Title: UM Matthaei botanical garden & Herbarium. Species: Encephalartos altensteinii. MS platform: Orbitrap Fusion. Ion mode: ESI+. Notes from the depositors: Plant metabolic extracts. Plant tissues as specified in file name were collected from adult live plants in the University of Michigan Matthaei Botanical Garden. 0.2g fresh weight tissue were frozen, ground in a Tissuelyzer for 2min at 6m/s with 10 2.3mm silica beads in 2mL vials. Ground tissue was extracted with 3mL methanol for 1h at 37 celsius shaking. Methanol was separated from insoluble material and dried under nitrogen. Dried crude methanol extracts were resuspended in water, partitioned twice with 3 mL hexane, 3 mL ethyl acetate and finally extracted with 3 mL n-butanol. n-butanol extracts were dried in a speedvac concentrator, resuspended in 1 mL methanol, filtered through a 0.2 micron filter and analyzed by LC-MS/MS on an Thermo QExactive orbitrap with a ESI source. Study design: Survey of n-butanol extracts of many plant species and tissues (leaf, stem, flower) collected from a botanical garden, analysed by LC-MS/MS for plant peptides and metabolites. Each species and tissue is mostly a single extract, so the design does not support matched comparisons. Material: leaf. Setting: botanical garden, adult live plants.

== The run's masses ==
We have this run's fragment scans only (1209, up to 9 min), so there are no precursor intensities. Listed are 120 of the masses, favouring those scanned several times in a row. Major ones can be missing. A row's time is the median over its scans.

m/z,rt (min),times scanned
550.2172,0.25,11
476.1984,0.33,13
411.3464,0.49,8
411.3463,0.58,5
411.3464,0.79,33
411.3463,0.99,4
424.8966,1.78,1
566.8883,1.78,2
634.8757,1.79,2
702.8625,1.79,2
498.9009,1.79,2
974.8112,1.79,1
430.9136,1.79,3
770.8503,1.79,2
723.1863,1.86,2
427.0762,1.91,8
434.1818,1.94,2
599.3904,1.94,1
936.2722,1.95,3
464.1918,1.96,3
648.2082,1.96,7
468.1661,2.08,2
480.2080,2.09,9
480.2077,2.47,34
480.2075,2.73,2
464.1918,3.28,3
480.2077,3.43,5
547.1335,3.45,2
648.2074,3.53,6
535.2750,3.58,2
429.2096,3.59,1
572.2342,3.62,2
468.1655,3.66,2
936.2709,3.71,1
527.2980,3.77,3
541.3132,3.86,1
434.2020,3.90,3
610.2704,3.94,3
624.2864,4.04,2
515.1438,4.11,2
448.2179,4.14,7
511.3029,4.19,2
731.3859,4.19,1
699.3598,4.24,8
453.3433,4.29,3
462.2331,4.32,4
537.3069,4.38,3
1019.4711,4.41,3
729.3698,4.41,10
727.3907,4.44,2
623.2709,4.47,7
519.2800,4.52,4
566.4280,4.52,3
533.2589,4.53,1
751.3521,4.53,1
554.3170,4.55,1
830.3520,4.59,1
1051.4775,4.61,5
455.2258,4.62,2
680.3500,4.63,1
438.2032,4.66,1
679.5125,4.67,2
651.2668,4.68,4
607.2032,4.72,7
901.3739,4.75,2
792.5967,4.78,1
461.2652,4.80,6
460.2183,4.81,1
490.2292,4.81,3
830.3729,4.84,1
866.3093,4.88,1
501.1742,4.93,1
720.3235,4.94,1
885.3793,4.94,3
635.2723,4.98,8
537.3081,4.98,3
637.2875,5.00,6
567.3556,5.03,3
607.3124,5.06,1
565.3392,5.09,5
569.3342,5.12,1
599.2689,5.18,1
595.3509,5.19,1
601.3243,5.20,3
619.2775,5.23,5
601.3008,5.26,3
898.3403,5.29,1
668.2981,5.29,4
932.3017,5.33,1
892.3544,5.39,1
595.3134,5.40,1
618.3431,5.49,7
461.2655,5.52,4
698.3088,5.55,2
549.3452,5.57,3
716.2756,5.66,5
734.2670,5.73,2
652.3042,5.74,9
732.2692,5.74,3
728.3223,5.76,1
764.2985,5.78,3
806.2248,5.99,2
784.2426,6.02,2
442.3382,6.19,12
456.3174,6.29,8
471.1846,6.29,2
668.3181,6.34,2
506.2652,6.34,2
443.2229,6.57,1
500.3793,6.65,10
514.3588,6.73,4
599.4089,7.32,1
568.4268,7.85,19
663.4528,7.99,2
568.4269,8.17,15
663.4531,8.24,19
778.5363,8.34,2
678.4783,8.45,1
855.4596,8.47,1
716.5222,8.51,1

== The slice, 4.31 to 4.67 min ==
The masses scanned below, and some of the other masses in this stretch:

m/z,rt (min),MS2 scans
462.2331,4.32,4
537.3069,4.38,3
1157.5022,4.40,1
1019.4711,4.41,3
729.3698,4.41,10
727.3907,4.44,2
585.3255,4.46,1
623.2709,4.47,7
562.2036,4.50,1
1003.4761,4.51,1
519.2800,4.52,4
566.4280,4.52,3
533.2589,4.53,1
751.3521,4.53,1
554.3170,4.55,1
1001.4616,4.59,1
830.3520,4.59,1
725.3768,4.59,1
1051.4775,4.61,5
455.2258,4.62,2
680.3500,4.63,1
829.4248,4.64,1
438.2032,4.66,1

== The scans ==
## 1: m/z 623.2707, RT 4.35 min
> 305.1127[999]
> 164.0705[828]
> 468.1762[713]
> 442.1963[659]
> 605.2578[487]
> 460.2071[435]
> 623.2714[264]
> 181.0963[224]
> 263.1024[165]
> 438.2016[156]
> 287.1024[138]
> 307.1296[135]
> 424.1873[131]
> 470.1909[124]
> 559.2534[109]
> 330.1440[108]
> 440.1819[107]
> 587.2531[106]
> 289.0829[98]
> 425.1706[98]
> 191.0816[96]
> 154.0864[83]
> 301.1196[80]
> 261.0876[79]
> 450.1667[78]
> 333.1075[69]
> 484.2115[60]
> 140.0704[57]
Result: Ion C32H39N4O9+, likely [M+H]+ of C32H38N4O9; structure open.
Annotated peaks: 140.0704 = C7H10NO2+; 154.0864 = C8H12NO2+; 164.0705 = C9H10NO2+; 191.0816 = C10H11N2O2+; 261.0876 = C13H13N2O4+; 263.1024 = C13H15N2O4+; 287.1024 = C15H15N2O4+; 289.0829 = C14H13N2O5+; 301.1196 = C16H17N2O4+; 305.1127 = C15H17N2O5+; 307.1296 = C15H19N2O5+; 330.1440 = C17H20N3O4+; 333.1075 = C16H17N2O6+; 424.1873 = C23H26N3O5+; 425.1706 = C23H25N2O6+; 438.2016 = C24H28N3O5+; 440.1819 = C23H26N3O6+; 442.1963 = C23H28N3O6+; 450.1667 = C24H24N3O6+; 460.2071 = C23H30N3O7+; 468.1762 = C24H26N3O7+; 470.1909 = C24H28N3O7+; 484.2115 = C30H30NO5+; 587.2531 = C32H35N4O7+ (2 H2O lost); 623.2714 = C32H39N4O9+ precursor

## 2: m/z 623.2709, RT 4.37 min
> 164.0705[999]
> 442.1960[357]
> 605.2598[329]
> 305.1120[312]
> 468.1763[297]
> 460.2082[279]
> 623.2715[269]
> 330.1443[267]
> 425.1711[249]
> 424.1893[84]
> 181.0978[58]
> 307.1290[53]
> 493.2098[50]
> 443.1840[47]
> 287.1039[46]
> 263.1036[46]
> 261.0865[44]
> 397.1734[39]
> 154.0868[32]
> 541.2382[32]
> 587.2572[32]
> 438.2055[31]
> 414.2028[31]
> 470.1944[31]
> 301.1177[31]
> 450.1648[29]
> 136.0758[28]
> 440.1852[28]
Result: Ion C32H39N4O9+, likely [M+H]+ of C32H38N4O9; structure open.
Annotated peaks: 164.0705 = C9H10NO2+; 181.0978 = C9H13N2O2+; 261.0865 = C13H13N2O4+; 263.1036 = C13H15N2O4+; 287.1039 = C15H15N2O4+; 305.1120 = C15H17N2O5+; 307.1290 = C15H19N2O5+; 330.1443 = C17H20N3O4+; 425.1711 = C23H25N2O6+; 442.1960 = C23H28N3O6+; 460.2082 = C23H30N3O7+; 468.1763 = C24H26N3O7+; 493.2098 = C26H29N4O6+; 605.2598 = C32H37N4O8+ (H2O lost); 623.2715 = C32H39N4O9+ precursor

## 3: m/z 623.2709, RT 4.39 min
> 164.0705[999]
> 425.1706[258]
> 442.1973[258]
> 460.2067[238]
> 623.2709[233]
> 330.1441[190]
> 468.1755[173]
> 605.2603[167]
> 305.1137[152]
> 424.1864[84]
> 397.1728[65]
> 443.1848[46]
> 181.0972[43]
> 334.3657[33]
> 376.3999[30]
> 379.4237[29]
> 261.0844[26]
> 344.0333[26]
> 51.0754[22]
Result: Best ion formula, uncertain: C32H39N4O9+.
Annotated peaks: 164.0705 = C9H10NO2+; 181.0972 = C9H13N2O2+; 305.1137 = C15H17N2O5+; 330.1441 = C17H20N3O4+; 397.1728 = C17H25N4O7+; 424.1864 = C23H26N3O5+; 425.1706 = C23H25N2O6+; 442.1973 = C23H28N3O6+; 460.2067 = C23H30N3O7+; 468.1755 = C24H26N3O7+; 605.2603 = C32H37N4O8+ (H2O lost); 623.2709 = C32H39N4O9+ precursor

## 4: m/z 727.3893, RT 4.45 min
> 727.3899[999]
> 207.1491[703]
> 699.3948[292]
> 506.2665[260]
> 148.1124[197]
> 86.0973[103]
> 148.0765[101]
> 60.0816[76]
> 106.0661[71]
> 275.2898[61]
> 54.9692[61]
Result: Losses from the precursor: CO to 699.3948. Low-mass fragments fit 148.1124 C10H14N+, 86.0973 C5H12N+, 60.0816 C3H10N+.

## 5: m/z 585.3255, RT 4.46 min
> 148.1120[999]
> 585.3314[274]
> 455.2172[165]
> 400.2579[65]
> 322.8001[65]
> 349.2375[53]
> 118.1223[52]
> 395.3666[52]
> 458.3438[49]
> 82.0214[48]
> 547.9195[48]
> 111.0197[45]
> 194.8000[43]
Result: Low-mass fragments fit 148.1120 C10H14N+, 118.1223 C6H16NO+.

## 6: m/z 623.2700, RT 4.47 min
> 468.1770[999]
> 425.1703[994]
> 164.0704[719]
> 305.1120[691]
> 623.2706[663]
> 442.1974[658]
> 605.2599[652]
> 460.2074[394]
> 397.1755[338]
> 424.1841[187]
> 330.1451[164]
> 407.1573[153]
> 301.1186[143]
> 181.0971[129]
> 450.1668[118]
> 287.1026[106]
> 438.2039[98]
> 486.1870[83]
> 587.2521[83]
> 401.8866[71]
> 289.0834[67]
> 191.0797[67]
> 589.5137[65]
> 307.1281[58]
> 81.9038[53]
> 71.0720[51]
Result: Ion C32H39N4O9+, likely [M+H]+ of C32H38N4O9; structure open.
Annotated peaks: 164.0704 = C9H10NO2+; 181.0971 = C9H13N2O2+; 287.1026 = C15H15N2O4+; 289.0834 = C14H13N2O5+; 301.1186 = C16H17N2O4+; 305.1120 = C15H17N2O5+; 307.1281 = C15H19N2O5+; 330.1451 = C17H20N3O4+; 397.1755 = C22H25N2O5+; 407.1573 = C18H23N4O7+; 424.1841 = C20H28N2O8+•; 425.1703 = C23H25N2O6+; 438.2039 = C24H28N3O5+; 442.1974 = C23H28N3O6+; 450.1668 = C24H24N3O6+; 460.2074 = C23H30N3O7+; 468.1770 = C24H26N3O7+; 486.1870 = C24H28N3O8+; 587.2521 = C32H35N4O7+ (2 H2O lost); 605.2599 = C32H37N4O8+ (H2O lost); 623.2706 = C32H39N4O9+ precursor

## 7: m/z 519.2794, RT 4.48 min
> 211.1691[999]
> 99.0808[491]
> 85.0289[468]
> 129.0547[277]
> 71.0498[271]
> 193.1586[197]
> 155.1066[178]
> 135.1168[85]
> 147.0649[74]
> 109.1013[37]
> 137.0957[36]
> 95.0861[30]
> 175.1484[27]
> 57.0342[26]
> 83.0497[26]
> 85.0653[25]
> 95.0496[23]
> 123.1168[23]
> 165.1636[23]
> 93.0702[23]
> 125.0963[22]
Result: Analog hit: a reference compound | CC1CCC2(O1)C(C)(C)CC(OC1OC(COC3OCC(O)(CO)C3O)C(O)C(O)C1O)CC2(C)O | [M+H-H2O]+ | delta +14.0157 | +CH2. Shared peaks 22, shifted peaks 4. That gives C25H43O11+. Most simply one more CH2 (methylated form or homolog), position undetermined. The formula is firmer than the structure.
Annotated peaks: 71.0498 = C4H7O+; 83.0497 = C5H7O+; 85.0289 = C4H5O2+; 85.0653 = C5H9O+; 93.0702 = C7H9+; 95.0496 = C6H7O+; 95.0861 = C7H11+; 99.0808 = C6H11O+; 109.1013 = C8H13+; 123.1168 = C9H15+; 125.0963 = C8H13O+; 129.0547 = C6H9O3+; 135.1168 = C10H15+; 137.0957 = C9H13O+; 147.0649 = C6H11O4+; 155.1066 = C9H15O2+; 165.1636 = C12H21+; 175.1484 = C13H19+; 193.1586 = C13H21O+; 211.1691 = C13H23O2+

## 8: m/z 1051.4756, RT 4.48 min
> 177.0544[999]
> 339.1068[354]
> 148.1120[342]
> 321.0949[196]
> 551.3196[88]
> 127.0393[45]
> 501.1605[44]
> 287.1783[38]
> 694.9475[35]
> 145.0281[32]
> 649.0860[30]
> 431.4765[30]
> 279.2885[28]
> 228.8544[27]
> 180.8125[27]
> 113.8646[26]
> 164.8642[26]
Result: Ion C50H76NaO22+, likely [2M+Na]+ of C25H38O11; structure open. This ion alone may not settle the call.
Annotated peaks: 127.0393 = C6H7O3+; 177.0544 = C10H9O3+; 321.0949 = C14H18NaO7+

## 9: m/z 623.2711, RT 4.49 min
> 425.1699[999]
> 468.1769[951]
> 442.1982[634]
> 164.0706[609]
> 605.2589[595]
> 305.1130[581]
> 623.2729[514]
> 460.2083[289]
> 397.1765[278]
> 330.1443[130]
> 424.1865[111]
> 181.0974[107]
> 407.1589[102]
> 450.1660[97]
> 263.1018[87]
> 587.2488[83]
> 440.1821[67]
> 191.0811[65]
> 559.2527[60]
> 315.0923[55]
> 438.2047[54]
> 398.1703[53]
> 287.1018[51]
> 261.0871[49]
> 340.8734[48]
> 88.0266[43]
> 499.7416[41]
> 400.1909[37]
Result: Ion C32H39N4O9+, likely [M+H]+ of C32H38N4O9; structure open.
Annotated peaks: 164.0706 = C9H10NO2+; 181.0974 = C9H13N2O2+; 191.0811 = C10H11N2O2+; 261.0871 = C13H13N2O4+; 263.1018 = C13H15N2O4+; 287.1018 = C15H15N2O4+; 305.1130 = C15H17N2O5+; 330.1443 = C17H20N3O4+; 397.1765 = C22H25N2O5+; 398.1703 = C21H24N3O5+; 407.1589 = C23H23N2O5+; 424.1865 = C23H26N3O5+; 425.1699 = C23H25N2O6+; 440.1821 = C23H26N3O6+; 442.1982 = C23H28N3O6+; 450.1660 = C24H24N3O6+; 460.2083 = C23H30N3O7+; 468.1769 = C24H26N3O7+; 587.2488 = C32H35N4O7+ (2 H2O lost); 605.2589 = C32H37N4O8+ (H2O lost); 623.2729 = C32H39N4O9+ precursor

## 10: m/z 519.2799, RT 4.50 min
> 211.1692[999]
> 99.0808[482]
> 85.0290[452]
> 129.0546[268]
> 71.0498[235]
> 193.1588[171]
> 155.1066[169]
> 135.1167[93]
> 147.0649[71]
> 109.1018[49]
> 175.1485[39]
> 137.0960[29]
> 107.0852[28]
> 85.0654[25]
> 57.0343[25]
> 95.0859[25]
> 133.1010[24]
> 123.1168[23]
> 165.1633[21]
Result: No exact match. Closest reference: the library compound, CC1CCC2(O1)C(C)(C)CC(OC1OC(COC3OCC(O)(CO)C3O)C(O)C(O)C1O)CC2(C)O ([M+H-H2O]+ 505.2643), shifted by +14.0157 (+CH2). (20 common, 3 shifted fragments) Ion formula C25H43O11+. Suggests one more CH2 (methylated form or homolog). The formula is firmer than the structure.
Annotated peaks: 71.0498 = C4H7O+; 85.0290 = C4H5O2+; 85.0654 = C5H9O+; 95.0859 = C7H11+; 99.0808 = C6H11O+; 107.0852 = C8H11+; 109.1018 = C8H13+; 123.1168 = C9H15+; 129.0546 = C6H9O3+; 133.1010 = C10H13+; 135.1167 = C10H15+; 137.0960 = C9H13O+; 147.0649 = C6H11O4+; 155.1066 = C9H15O2+; 165.1633 = C12H21+; 175.1485 = C13H19+; 193.1588 = C13H21O+; 211.1692 = C13H23O2+

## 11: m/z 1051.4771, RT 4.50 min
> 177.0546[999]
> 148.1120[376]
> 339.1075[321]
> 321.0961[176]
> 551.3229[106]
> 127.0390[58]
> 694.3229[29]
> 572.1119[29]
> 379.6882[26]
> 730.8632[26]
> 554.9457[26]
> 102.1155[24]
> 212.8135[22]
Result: Best ion formula, uncertain: C50H76NaO22+. This ion alone may not settle the call.
Annotated peaks: 127.0390 = C6H7O3+; 177.0546 = C10H9O3+; 339.1075 = C16H19O8+

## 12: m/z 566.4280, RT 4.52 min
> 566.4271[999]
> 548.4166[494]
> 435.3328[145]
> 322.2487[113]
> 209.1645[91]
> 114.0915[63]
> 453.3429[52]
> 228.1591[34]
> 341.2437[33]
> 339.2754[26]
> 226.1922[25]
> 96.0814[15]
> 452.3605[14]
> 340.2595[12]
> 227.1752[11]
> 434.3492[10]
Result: Ion C30H56N5O5+, likely [M+H]+ of C30H55N5O5; structure open.
Annotated peaks: 114.0915 = C6H12NO+; 209.1645 = C12H21N2O+; 226.1922 = C12H24N3O+; 228.1591 = C12H22NO3+; 322.2487 = C18H32N3O2+; 339.2754 = C18H35N4O2+; 341.2437 = C18H33N2O4+; 435.3328 = C24H43N4O3+; 453.3429 = C24H45N4O4+; 548.4166 = C30H54N5O4+ (H2O lost); 566.4271 = C30H56N5O5+ precursor
Chance of each structure for C30H55N5O5 [M+H]+: O=C1CCCCCNC(=O)CCCCCNC(=O)CCCCCNC(=O)CCCCCNC(=O)CCCCCN1, p=45%; other, p=55%

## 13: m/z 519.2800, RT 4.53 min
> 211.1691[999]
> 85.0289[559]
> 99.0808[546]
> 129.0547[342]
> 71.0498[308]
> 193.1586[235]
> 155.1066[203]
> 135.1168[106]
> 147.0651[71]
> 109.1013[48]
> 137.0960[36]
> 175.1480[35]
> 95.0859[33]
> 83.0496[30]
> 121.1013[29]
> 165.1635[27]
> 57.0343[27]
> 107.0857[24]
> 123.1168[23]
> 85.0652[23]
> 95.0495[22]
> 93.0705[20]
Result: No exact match. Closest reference: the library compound, CC1CCC2(O1)C(C)(C)CC(OC1OC(COC3OCC(O)(CO)C3O)C(O)C(O)C1O)CC2(C)O ([M+H-H2O]+ 505.2643), shifted by +14.0157 (+CH2). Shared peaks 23, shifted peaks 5. That gives C25H43O11+. Suggests one more CH2 (methylated form or homolog). The formula is firmer than the structure.
Annotated peaks: 71.0498 = C4H7O+; 83.0496 = C5H7O+; 85.0289 = C4H5O2+; 85.0652 = C5H9O+; 93.0705 = C7H9+; 95.0495 = C6H7O+; 95.0859 = C7H11+; 99.0808 = C6H11O+; 107.0857 = C8H11+; 109.1013 = C8H13+; 121.1013 = C9H13+; 123.1168 = C9H15+; 129.0547 = C6H9O3+; 135.1168 = C10H15+; 137.0960 = C9H13O+; 147.0651 = C6H11O4+; 155.1066 = C9H15O2+; 165.1635 = C12H21+; 175.1480 = C13H19+; 193.1586 = C13H21O+; 211.1691 = C13H23O2+

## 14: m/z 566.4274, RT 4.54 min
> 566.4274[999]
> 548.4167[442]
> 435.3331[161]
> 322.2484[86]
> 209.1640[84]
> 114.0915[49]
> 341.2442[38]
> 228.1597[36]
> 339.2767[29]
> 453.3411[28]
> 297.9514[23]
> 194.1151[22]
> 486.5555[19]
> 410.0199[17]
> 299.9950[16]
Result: Tentatively O=C1CCCCCNC(=O)CCCCCNC(=O)CCCCCNC(=O)CCCCCNC(=O)CCCCCN1 (C30H55N5O5, [M+H]+). Class: Lactams.
Annotated peaks: 114.0915 = C6H12NO+; 228.1597 = C12H22NO3+; 322.2484 = C18H32N3O2+; 339.2767 = C18H35N4O2+; 341.2442 = C18H33N2O4+; 435.3331 = C24H43N4O3+; 548.4167 = C30H54N5O4+ (H2O lost); 566.4274 = C30H56N5O5+ precursor
Chance of each structure for C30H55N5O5 [M+H]+: O=C1CCCCCNC(=O)CCCCCNC(=O)CCCCCNC(=O)CCCCCNC(=O)CCCCCN1, p=64%; other, p=36%

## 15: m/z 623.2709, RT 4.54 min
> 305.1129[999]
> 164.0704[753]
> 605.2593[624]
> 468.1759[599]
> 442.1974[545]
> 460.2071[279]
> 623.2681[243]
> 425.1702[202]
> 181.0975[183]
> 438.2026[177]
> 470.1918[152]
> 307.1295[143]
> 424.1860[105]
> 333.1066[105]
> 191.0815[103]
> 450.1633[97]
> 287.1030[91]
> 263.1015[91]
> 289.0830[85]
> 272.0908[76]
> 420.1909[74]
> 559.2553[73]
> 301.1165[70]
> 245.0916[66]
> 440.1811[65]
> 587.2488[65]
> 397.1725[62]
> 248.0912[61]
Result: Ion C32H39N4O9+, likely [M+H]+ of C32H38N4O9; structure open.
Annotated peaks: 164.0704 = C9H10NO2+; 181.0975 = C9H13N2O2+; 191.0815 = C10H11N2O2+; 245.0916 = C13H13N2O3+; 248.0912 = C13H14NO4+; 287.1030 = C15H15N2O4+; 289.0830 = C14H13N2O5+; 305.1129 = C15H17N2O5+; 307.1295 = C15H19N2O5+; 333.1066 = C13H19NO9+•; 397.1725 = C17H25N4O7+; 420.1909 = C24H26N3O4+; 424.1860 = C23H26N3O5+; 425.1702 = C23H25N2O6+; 438.2026 = C24H28N3O5+; 440.1811 = C23H26N3O6+; 442.1974 = C23H28N3O6+; 460.2071 = C23H30N3O7+; 468.1759 = C24H26N3O7+; 470.1918 = C24H28N3O7+; 559.2553 = C31H35N4O6+ (CH2O2 + H2O lost); 587.2488 = C32H35N4O7+ (2 H2O lost); 605.2593 = C32H37N4O8+ (H2O lost); 623.2681 = C32H39N4O9+ precursor

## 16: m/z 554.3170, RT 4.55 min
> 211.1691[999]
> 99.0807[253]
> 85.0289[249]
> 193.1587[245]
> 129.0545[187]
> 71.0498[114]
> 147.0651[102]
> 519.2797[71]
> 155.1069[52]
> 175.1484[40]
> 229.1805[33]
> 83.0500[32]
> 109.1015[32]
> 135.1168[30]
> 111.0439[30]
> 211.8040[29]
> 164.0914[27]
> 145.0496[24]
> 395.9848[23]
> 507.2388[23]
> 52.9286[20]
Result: Level 3: related to the [M+NH4]+ ion of a known compound, CC1CCC2(O1)C(C)(C)CC(OC1OC(COC3OCC(O)(CO)C3O)C(O)C(O)C1O)CC2(C)O, with +CH2 (+14.0157 Da). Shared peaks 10, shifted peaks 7. Ion C25H48NO12+, neutral C25H44O12. Probably one more CH2 (methylated form or homolog); the site is not known. The scaffold is a hypothesis.
Annotated peaks: 71.0498 = C4H7O+; 83.0500 = C5H7O+; 85.0289 = C4H5O2+; 99.0807 = C6H11O+; 109.1015 = C8H13+; 111.0439 = C6H7O2+; 129.0545 = C6H9O3+; 135.1168 = C10H15+; 145.0496 = C6H9O4+; 147.0651 = C6H11O4+; 155.1069 = C9H15O2+; 164.0914 = C6H14NO4+; 175.1484 = C13H19+; 193.1587 = C13H21O+; 211.1691 = C13H23O2+; 229.1805 = C13H25O3+; 519.2797 = C25H43O11+ (H2O + NH3 lost)

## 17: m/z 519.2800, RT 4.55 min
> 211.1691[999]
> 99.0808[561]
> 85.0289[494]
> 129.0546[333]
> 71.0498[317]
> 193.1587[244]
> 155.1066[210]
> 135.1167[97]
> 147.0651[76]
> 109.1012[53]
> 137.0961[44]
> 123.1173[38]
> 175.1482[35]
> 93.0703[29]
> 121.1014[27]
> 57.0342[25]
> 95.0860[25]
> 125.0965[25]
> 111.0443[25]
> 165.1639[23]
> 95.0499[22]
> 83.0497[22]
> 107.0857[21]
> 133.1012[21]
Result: Elutes with scan 16, and together they fit one molecule, C25H44O12, as [M+NH4]+ there and [M+H-H2O]+ here. So this ion is probably C25H43O11+.
Annotated peaks: 71.0498 = C4H7O+; 83.0497 = C5H7O+; 85.0289 = C4H5O2+; 93.0703 = C7H9+; 95.0499 = C6H7O+; 95.0860 = C7H11+; 99.0808 = C6H11O+; 107.0857 = C8H11+; 109.1012 = C8H13+; 111.0443 = C6H7O2+; 121.1014 = C9H13+; 123.1173 = C9H15+; 125.0965 = C8H13O+; 129.0546 = C6H9O3+; 133.1012 = C10H13+; 135.1167 = C10H15+; 137.0961 = C9H13O+; 147.0651 = C6H11O4+; 155.1066 = C9H15O2+; 165.1639 = C12H21+; 175.1482 = C13H19+; 193.1587 = C13H21O+; 211.1691 = C13H23O2+

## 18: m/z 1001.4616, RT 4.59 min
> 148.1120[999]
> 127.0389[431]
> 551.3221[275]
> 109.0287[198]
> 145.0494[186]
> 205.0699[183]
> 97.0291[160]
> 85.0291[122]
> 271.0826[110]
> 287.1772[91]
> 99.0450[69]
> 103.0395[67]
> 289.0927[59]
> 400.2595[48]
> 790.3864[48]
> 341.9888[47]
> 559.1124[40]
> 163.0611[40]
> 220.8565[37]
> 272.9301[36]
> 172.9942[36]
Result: Low-mass fragments fit 148.1120 C10H14N+, 109.0287 C6H5O2+, 103.0395 C4H7O3+, 97.0291 C5H5O2+, 85.0291 C4H5O2+.

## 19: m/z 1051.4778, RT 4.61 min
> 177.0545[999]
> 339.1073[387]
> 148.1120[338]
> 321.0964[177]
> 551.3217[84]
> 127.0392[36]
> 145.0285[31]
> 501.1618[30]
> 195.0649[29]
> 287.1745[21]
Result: Best ion formula, uncertain: C50H76NaO22+. This ion alone may not settle the call.
Annotated peaks: 177.0545 = C10H9O3+; 339.1073 = C16H19O8+

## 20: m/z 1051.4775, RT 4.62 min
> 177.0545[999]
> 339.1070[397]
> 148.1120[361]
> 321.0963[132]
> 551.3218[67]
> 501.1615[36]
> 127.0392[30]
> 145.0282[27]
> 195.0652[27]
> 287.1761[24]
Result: Best ion formula, uncertain: C50H76NaO22+. This ion alone may not settle the call.
Annotated peaks: 177.0545 = C10H9O3+

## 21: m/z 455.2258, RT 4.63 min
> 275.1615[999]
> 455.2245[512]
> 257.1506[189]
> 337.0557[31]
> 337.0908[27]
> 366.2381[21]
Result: Best ion formula, uncertain: C21H36NaO9+.
Annotated peaks: 257.1506 = C15H22NaO2+; 275.1615 = C15H24NaO3+; 455.2245 = C21H36NaO9+ precursor

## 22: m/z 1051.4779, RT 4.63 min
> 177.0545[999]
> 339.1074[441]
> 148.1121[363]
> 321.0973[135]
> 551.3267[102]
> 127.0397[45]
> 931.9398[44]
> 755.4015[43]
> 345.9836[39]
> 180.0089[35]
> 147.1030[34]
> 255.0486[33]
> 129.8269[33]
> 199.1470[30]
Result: Best ion formula, uncertain: C50H76NaO22+. This ion alone may not settle the call.
Annotated peaks: 127.0397 = C6H7O3+; 177.0545 = C10H9O3+; 321.0973 = C16H17O7+; 339.1074 = C16H19O8+

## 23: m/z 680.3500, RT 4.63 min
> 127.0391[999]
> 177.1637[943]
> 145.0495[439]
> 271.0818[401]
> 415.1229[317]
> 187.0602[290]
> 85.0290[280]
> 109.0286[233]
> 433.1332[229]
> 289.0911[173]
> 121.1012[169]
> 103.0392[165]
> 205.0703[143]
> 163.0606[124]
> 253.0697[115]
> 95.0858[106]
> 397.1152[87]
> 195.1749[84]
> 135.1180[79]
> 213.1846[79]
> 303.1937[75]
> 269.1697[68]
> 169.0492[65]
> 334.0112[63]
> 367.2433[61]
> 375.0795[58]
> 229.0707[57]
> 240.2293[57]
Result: Ion C31H54NO15+, likely [M+NH4]+ of C31H50O15; structure open.
Annotated peaks: 85.0290 = C4H5O2+; 95.0858 = C7H11+; 103.0392 = C4H7O3+; 109.0286 = C6H5O2+; 121.1012 = C9H13+; 127.0391 = C6H7O3+; 145.0495 = C6H9O4+; 163.0606 = C6H11O5+; 169.0492 = C8H9O4+; 177.1637 = C13H21+; 187.0602 = C8H11O5+; 195.1749 = C13H23O+; 205.0703 = C8H13O6+; 213.1846 = C13H25O2+; 229.0707 = C10H13O6+; 253.0697 = C12H13O6+; 271.0818 = C12H15O7+; 289.0911 = C12H17O8+; 367.2433 = C28H31+; 433.1332 = C18H25O12+

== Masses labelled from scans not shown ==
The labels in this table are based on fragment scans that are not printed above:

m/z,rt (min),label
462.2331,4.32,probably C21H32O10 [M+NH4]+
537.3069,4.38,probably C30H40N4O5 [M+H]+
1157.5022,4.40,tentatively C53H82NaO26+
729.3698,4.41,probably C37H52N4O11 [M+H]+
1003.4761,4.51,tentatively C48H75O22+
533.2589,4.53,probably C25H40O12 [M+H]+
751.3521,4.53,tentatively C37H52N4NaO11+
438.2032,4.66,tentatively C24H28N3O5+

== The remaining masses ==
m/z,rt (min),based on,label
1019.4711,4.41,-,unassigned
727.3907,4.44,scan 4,unassigned
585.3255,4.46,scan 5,unassigned
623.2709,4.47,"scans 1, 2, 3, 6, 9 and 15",probably C32H38N4O9 [M+H]+
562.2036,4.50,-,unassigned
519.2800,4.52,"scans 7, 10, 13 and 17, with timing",probably [M+H-H2O]+ of the molecule that gives 554.3170 (C25H44O12)
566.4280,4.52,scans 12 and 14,"tentatively O=C1CCCCCNC(=O)CCCCCNC(=O)CCCCCNC(=O)CCCCCNC(=O)CCCCCN1, C30H55N5O5 [M+H]+, usually a lab contaminant"
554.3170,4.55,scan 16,probably C25H44O12 [M+NH4]+
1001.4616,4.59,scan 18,unassigned
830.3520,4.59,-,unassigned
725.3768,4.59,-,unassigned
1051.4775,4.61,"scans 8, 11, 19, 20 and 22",probably C25H38O11 [2M+Na]+
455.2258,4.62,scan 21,tentatively C21H36NaO9+
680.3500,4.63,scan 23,probably C31H50O15 [M+NH4]+
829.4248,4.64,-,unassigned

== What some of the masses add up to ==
- At 4.55 min, 2 masses probably come from one molecule, C25H44O12: 554.3170 [M+NH4]+ and 519.2800 [M+H-H2O]+.